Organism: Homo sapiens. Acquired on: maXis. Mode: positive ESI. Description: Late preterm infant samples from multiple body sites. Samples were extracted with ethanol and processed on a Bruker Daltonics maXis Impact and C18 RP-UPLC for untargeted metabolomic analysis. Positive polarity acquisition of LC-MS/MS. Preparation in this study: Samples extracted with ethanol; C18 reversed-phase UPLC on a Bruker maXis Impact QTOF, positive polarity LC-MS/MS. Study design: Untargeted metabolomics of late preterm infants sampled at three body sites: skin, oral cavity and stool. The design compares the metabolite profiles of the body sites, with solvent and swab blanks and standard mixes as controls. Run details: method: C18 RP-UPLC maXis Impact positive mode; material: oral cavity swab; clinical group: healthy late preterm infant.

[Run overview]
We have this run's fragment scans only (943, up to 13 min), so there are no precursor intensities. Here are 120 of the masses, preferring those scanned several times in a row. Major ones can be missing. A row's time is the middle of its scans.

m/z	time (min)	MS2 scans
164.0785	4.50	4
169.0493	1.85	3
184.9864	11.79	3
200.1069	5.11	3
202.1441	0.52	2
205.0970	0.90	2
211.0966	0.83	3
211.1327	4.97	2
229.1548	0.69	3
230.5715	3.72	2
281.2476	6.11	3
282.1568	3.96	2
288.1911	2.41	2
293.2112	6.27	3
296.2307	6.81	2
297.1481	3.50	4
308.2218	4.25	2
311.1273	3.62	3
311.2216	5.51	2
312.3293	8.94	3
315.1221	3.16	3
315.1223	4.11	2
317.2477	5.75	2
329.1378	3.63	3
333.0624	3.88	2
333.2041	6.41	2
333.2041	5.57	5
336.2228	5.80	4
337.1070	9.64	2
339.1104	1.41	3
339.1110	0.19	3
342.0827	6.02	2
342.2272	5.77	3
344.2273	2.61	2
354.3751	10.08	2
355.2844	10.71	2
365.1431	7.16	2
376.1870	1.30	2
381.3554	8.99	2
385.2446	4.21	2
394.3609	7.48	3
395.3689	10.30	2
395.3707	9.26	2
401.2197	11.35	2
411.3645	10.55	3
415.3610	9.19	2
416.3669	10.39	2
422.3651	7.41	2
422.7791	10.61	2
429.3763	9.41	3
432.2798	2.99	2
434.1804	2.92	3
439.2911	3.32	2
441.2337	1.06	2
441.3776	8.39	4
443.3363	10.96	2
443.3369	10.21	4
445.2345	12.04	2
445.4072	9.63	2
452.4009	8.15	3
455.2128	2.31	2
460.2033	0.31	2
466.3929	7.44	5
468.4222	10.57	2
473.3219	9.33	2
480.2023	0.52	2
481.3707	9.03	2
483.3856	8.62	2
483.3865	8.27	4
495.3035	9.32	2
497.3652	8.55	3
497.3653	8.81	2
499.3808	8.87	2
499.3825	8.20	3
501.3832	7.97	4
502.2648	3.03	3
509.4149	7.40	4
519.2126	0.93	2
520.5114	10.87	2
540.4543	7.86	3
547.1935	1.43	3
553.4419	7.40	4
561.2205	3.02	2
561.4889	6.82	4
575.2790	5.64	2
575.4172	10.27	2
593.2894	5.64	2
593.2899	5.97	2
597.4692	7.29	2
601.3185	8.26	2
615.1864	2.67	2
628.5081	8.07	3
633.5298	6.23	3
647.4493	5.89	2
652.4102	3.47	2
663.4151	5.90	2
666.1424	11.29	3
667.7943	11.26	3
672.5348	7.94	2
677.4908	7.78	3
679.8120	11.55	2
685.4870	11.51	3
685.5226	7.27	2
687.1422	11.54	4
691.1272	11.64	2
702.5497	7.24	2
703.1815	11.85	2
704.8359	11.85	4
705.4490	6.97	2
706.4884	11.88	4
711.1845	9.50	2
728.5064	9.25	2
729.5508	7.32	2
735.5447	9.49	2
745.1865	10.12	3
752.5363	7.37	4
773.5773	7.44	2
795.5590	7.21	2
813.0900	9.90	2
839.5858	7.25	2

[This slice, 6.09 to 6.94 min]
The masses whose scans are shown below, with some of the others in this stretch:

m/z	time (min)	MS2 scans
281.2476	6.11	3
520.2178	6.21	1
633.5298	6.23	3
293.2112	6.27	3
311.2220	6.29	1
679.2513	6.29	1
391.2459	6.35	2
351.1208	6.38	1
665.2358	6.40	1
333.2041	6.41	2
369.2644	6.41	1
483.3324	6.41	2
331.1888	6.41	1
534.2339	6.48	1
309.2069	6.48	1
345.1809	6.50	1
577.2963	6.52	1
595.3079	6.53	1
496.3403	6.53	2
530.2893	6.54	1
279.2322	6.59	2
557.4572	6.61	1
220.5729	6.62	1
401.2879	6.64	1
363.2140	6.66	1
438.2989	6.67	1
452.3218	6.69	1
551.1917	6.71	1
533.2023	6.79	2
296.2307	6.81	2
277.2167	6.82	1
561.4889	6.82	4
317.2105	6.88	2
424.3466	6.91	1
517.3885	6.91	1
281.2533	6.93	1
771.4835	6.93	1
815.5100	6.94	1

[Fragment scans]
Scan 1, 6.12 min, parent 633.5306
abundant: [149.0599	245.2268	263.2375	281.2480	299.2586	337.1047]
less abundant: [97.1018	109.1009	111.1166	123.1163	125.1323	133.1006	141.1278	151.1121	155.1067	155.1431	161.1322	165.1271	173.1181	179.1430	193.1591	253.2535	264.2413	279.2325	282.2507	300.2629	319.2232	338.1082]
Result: Tentative composition C36H73O8+. This scan alone may not settle the call.
Peak formulas, by exact mass:
97.1018 = C7H13+
109.1009 = C8H13+
111.1166 = C8H15+
123.1163 = C9H15+
125.1323 = C9H17+
133.1006 = C10H13+
141.1278 = C9H17O+
149.0599 = C9H9O2+
151.1121 = C10H15O+
155.1067 = C9H15O2+
155.1431 = C10H19O+
161.1322 = C12H17+
165.1271 = C11H17O+
173.1181 = C9H17O3+
179.1430 = C12H19O+
193.1591 = C13H21O+
245.2268 = C18H29+
253.2535 = C17H33O+
263.2375 = C18H31O+
279.2325 = C18H31O2+
281.2480 = C18H33O2+
299.2586 = C18H35O3+

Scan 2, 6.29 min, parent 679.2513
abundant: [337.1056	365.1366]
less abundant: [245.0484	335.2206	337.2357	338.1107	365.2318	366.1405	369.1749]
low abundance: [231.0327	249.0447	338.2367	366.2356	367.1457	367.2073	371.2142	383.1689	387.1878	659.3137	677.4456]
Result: C38H40NaO10+; most likely C19H20O5 as [2M+Na]+. No structure assigned. Another ion of the same compound would help confirm this.
Peak formulas, by exact mass:
245.0484 = C6H13O10+
369.1749 = C15H29O10+

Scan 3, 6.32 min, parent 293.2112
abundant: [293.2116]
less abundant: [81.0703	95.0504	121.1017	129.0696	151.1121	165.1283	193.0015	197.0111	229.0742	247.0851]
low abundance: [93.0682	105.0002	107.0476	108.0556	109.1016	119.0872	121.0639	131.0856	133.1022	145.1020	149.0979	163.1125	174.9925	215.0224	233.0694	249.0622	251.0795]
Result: Tentative composition C18H29O3+.
Peak formulas, by exact mass:
81.0703 = C6H9+
95.0504 = C6H7O+
107.0476 = C7H7O+
109.1016 = C8H13+
119.0872 = C9H11+
121.0639 = C8H9O+
121.1017 = C9H13+
129.0696 = C10H9+
131.0856 = C10H11+
133.1022 = C10H13+
145.1020 = C11H13+
149.0979 = C10H13O+
151.1121 = C10H15O+
163.1125 = C11H15O+
165.1283 = C11H17O+
293.2116 = precursor

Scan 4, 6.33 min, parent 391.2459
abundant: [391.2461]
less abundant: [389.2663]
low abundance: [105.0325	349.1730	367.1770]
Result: Tentative composition C23H35O5+. This scan alone may not settle the call.

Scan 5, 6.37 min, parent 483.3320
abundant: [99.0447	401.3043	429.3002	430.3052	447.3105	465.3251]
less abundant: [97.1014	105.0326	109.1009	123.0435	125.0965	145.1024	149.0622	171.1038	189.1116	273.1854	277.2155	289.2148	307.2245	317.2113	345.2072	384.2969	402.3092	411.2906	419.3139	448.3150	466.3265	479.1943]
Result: Tentative composition C27H47O7+. This scan alone may not settle the call.
Peak formulas, by exact mass:
97.1014 = C7H13+
99.0447 = C5H7O2+
105.0326 = C7H5O+
109.1009 = C8H13+
123.0435 = C7H7O2+
125.0965 = C8H13O+
145.1024 = C11H13+
189.1116 = C9H17O4+
277.2155 = C18H29O2+
289.2148 = C19H29O2+
307.2245 = C19H31O3+
401.3043 = C26H41O3+
411.2906 = C27H39O3+
419.3139 = C26H43O4+
429.3002 = C27H41O4+
447.3105 = C27H43O5+
465.3251 = C27H45O6+

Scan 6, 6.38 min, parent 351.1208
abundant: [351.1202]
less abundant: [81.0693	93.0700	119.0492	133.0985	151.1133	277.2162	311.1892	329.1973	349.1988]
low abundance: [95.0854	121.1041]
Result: The ion is C21H19O5+. This scan alone may not settle the call.

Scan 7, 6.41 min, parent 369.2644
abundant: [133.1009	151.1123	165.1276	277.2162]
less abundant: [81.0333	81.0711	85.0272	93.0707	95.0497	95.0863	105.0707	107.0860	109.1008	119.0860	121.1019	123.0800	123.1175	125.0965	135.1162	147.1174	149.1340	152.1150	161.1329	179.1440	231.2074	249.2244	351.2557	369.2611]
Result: Likely the lipid MG 18:3;O (C21H36O5, [M+H]+).
Peak formulas, by exact mass:
81.0333 = C5H5O+
81.0711 = C6H9+
85.0272 = C4H5O2+
93.0707 = C7H9+
95.0497 = C6H7O+
95.0863 = C7H11+
105.0707 = C8H9+
107.0860 = C8H11+
109.1008 = C8H13+
119.0860 = C9H11+
121.1019 = C9H13+
123.0800 = C8H11O+
123.1175 = C9H15+
125.0965 = C8H13O+
133.1009 = C10H13+
135.1162 = C10H15+
147.1174 = C11H15+
149.1340 = C11H17+
151.1123 = C10H15O+
161.1329 = C12H17+
165.1276 = C11H17O+
179.1440 = C12H19O+
277.2162 = C18H29O2+
351.2557 = C21H35O4+
369.2611 = precursor

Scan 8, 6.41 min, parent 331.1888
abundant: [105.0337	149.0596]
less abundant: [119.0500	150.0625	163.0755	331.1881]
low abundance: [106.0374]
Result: Tentatively 2-(2-heptoxyethoxy)ethyl benzoate, CCCCCCCOCCOCCOC(=O)c1ccccc1 (C18H28O4, [M+Na]+).
Structure candidates for C18H28O4 [M+Na]+, most likely first:
2-(2-heptoxyethoxy)ethyl benzoate, CCCCCCCOCCOCCOC(=O)c1ccccc1 0.58
something else 0.42
Peak formulas, by exact mass:
105.0337 = C7H5O+
119.0500 = C8H7O+
149.0596 = C9H9O2+
163.0755 = C10H11O2+
331.1881 = precursor

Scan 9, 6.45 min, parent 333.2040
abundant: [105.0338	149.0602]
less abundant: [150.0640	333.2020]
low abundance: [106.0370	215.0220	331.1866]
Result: Tentative composition C18H30NaO4+. Another ion of the same compound would help confirm this.
Peak formulas, by exact mass:
105.0338 = C7H5O+
149.0602 = C9H9O2+
333.2020 = precursor

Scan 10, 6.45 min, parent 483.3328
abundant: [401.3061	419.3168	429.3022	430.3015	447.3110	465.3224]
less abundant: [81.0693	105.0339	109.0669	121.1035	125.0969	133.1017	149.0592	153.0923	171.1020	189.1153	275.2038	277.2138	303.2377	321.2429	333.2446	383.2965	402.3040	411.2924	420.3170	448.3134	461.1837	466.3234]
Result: C27H47O7+; most likely C27H46O7 as [M+H]+. No structure assigned.
Peak formulas, by exact mass:
81.0693 = C6H9+
105.0339 = C7H5O+
125.0969 = C8H13O+
133.1017 = C10H13+
149.0592 = C9H9O2+
153.0923 = C9H13O2+
171.1020 = C9H15O3+
277.2138 = C18H29O2+
321.2429 = C20H33O3+
333.2446 = C21H33O3+
383.2965 = C26H39O2+
401.3061 = C26H41O3+
411.2924 = C27H39O3+
419.3168 = C26H43O4+
429.3022 = C27H41O4+
447.3110 = C27H43O5+
465.3224 = C27H45O6+

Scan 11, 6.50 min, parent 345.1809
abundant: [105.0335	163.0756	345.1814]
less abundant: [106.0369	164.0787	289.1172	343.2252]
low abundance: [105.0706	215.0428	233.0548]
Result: C15H31NaO5P+; most likely C15H31O5P as [M+Na]+. No structure assigned. Class: Organic phosphonic acids and derivatives. This scan alone may not settle the call.
Structure candidates for C15H31O5P [M+Na]+, most likely first:
butyl 3-dibutoxyphosphorylpropanoate, CCCCOC(=O)CCP(=O)(OCCCC)OCCCC 0.33
butyl 2-dibutoxyphosphorylpropanoate, CCCCOC(=O)C(C)P(=O)(OCCCC)OCCCC 0.05
something else 0.62
Peak formulas, by exact mass:
105.0335 = C7H5O+
163.0756 = C10H11O2+
215.0428 = C7H13NaO4P+
233.0548 = C7H15NaO5P+
289.1172 = C11H23NaO5P+
345.1814 = precursor

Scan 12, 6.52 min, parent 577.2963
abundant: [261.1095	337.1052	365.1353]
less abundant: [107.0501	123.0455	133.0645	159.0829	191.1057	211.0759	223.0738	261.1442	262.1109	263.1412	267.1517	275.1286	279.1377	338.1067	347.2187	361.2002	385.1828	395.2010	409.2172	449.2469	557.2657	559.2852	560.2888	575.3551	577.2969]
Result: Losses from the precursor: H2O to 559.2852. Tentative formulas, best first: C30H45N2O7S+ 0.14. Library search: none.

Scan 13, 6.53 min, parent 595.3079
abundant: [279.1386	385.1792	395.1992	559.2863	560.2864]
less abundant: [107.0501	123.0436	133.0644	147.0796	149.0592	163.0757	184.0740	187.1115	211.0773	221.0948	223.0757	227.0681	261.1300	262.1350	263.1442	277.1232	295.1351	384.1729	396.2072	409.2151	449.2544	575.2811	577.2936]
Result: Tentative composition C38H43O6+.
Peak formulas, by exact mass:
107.0501 = C7H7O+
123.0436 = C7H7O2+
133.0644 = C9H9O+
147.0796 = C10H11O+
149.0592 = C9H9O2+
163.0757 = C10H11O2+
187.1115 = C13H15O+
211.0773 = C14H11O2+
221.0948 = C16H13O+
223.0757 = C15H11O2+
227.0681 = C14H11O3+
261.1300 = C19H17O+
263.1442 = C19H19O+
277.1232 = C19H17O2+
279.1386 = C19H19O2+
295.1351 = C19H19O3+
385.1792 = C26H25O3+
395.1992 = C28H27O2+
409.2151 = C29H29O2+
559.2863 = C38H39O4+
577.2936 = C38H41O5+

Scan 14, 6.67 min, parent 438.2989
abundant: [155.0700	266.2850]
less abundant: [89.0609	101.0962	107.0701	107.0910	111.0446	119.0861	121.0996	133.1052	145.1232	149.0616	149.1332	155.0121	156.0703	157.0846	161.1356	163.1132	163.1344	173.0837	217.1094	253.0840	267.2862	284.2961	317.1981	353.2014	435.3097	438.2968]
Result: A weak lead: LPE O-16:1, C21H44NO6P, [M+H]+.
Peak formulas, by exact mass:
101.0962 = C6H13O+
107.0701 = C4H11O3+
111.0446 = C6H7O2+
119.0861 = C9H11+
121.0996 = C9H13+
145.1232 = C8H17O2+
149.0616 = C9H9O2+
149.1332 = C11H17+
155.0700 = C8H11O3+
157.0846 = C8H13O3+
163.1132 = C11H15O+
163.1344 = C8H19O3+
253.0840 = C9H18O6P+
266.2850 = C18H36N+
284.2961 = C18H38NO+
438.2968 = precursor

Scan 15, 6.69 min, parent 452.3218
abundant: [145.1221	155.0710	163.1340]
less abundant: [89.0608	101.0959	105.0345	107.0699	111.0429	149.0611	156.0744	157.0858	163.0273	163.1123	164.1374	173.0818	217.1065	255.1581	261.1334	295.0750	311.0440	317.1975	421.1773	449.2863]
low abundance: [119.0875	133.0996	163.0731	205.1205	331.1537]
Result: Likely Bis[2-(2-butoxyethoxy)ethyl] hexandioate, CCCCOCCOCCOC(=O)CCCCC(=O)OCCOCCOCCCC or a close isomer (C22H42O8, [M+NH4]+).
Structure candidates for C22H42O8 [M+NH4]+, most likely first:
Bis[2-(2-butoxyethoxy)ethyl] hexandioate, CCCCOCCOCCOC(=O)CCCCC(=O)OCCOCCOCCCC 0.44
bis[2-[2-(2-methylpropoxy)ethoxy]ethyl] hexanedioate, CC(C)COCCOCCOC(=O)CCCCC(=O)OCCOCCOCC(C)C 0.08
bis[2-(2-butoxyethoxy)ethyl] 2-propylpropanedioate, CCCCOCCOCCOC(=O)C(CCC)C(=O)OCCOCCOCCCC 0.04
something else 0.44
Peak formulas, by exact mass:
89.0608 = C4H9O2+
101.0959 = C6H13O+
105.0345 = C7H5O+
107.0699 = C4H11O3+
111.0429 = C6H7O2+
145.1221 = C8H17O2+
149.0611 = C9H9O2+
155.0710 = C8H11O3+
157.0858 = C8H13O3+
163.1123 = C11H15O+
163.1340 = C8H19O3+
173.0818 = C8H13O4+
217.1065 = C10H17O5+

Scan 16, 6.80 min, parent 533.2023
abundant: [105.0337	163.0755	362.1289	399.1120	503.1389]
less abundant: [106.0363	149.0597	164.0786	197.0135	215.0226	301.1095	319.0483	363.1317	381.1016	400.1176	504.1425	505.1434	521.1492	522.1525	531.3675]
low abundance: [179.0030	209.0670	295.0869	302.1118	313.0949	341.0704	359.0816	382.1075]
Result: Tentative composition C26H26FN8O4+. The call may need more than this one scan.
Structure candidates for C26H25FN8O4 [M+H]+, most likely first:
C#CCN(Cc1cc2c(=O)[nH]c(C)nc2cc1C)c1ccc(C(=O)NC(CCc2nn[nH]n2)C(=O)O)c(F)c1 0.50
something else 0.50

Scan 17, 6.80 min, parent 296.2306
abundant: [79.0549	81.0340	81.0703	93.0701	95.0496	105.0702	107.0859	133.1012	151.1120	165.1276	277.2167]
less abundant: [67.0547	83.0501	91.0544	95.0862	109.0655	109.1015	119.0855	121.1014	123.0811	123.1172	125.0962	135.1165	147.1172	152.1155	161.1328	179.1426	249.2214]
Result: A weak lead: FA 18:3;O, C18H30O3, [M+H]+. The selected precursor is its M+1 isotope peak.

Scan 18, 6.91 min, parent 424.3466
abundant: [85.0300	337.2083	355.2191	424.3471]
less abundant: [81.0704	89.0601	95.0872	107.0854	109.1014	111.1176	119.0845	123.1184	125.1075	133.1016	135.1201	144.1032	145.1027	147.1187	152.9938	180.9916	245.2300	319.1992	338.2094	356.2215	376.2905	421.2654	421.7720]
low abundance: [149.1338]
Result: The ion is C25H46NO4+. This scan alone may not settle the call.

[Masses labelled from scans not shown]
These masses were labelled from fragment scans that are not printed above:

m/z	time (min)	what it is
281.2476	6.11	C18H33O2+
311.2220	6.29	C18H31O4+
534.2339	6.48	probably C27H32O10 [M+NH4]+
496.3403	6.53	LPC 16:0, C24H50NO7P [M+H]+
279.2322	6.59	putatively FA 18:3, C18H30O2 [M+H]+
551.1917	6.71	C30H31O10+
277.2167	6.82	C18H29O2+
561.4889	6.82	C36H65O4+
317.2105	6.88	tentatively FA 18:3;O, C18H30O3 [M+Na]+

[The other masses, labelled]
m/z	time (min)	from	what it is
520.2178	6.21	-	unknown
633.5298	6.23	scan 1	tentatively C36H73O8+
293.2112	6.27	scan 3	tentatively C18H29O3+
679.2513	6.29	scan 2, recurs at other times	probably C19H20O5 [2M+Na]+ (perhaps background, or a peak's tail)
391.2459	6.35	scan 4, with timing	tentatively C23H35O5+, though it may just be [M+Na]+ of the molecule that gives 369.2644 (likely MG 18:3;O)
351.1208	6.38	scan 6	probably C21H19O5+
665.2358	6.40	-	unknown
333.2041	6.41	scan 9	tentatively C18H30NaO4+
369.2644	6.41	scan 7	likely MG 18:3;O, C21H36O5 [M+H]+
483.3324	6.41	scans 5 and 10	probably C27H46O7 [M+H]+
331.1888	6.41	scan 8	tentatively 2-(2-heptoxyethoxy)ethyl benzoate, C18H28O4 [M+Na]+, usually a lab contaminant
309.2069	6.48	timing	probably [M+H]+ of the molecule that gives 331.1888 (tentatively 2-(2-heptoxyethoxy)ethyl benzoate), usually a lab contaminant
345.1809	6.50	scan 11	probably C15H31O5P [M+Na]+
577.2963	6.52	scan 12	unknown
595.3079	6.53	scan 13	tentatively C38H43O6+
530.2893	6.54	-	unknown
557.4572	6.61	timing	probably [2M+H]+ of the molecule that gives 279.2322 (putatively FA 18:3)
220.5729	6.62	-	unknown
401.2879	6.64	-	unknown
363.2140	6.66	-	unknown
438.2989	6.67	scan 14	tentatively LPE O-16:1, C21H44NO6P [M+H]+
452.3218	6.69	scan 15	likely Bis[2-(2-butoxyethoxy)ethyl] hexandioate or an isomer, C22H42O8 [M+NH4]+, usually a lab contaminant
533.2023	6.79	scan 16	tentatively C26H26FN8O4+
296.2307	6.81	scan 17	perhaps an isotope peak of C18H31O3+
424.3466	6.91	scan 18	probably C25H46NO4+
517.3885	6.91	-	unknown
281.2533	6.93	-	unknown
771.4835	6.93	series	probably a PEG-type polymer or detergent, one of a series with steps of C2H4O
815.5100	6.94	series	probably a PEG-type polymer or detergent, one of a series with steps of C2H4O

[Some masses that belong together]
- At 6.41 min, 2 masses probably come from one molecule, tentatively 2-(2-heptoxyethoxy)ethyl benzoate (C18H28O4), usually a lab contaminant: 331.1888 [M+Na]+ and 309.2069 [M+H]+.
- At 6.59 min, 2 masses probably come from one molecule, putatively FA 18:3 (C18H30O2): 279.2322 [M+H]+ and 557.4572 [2M+H]+.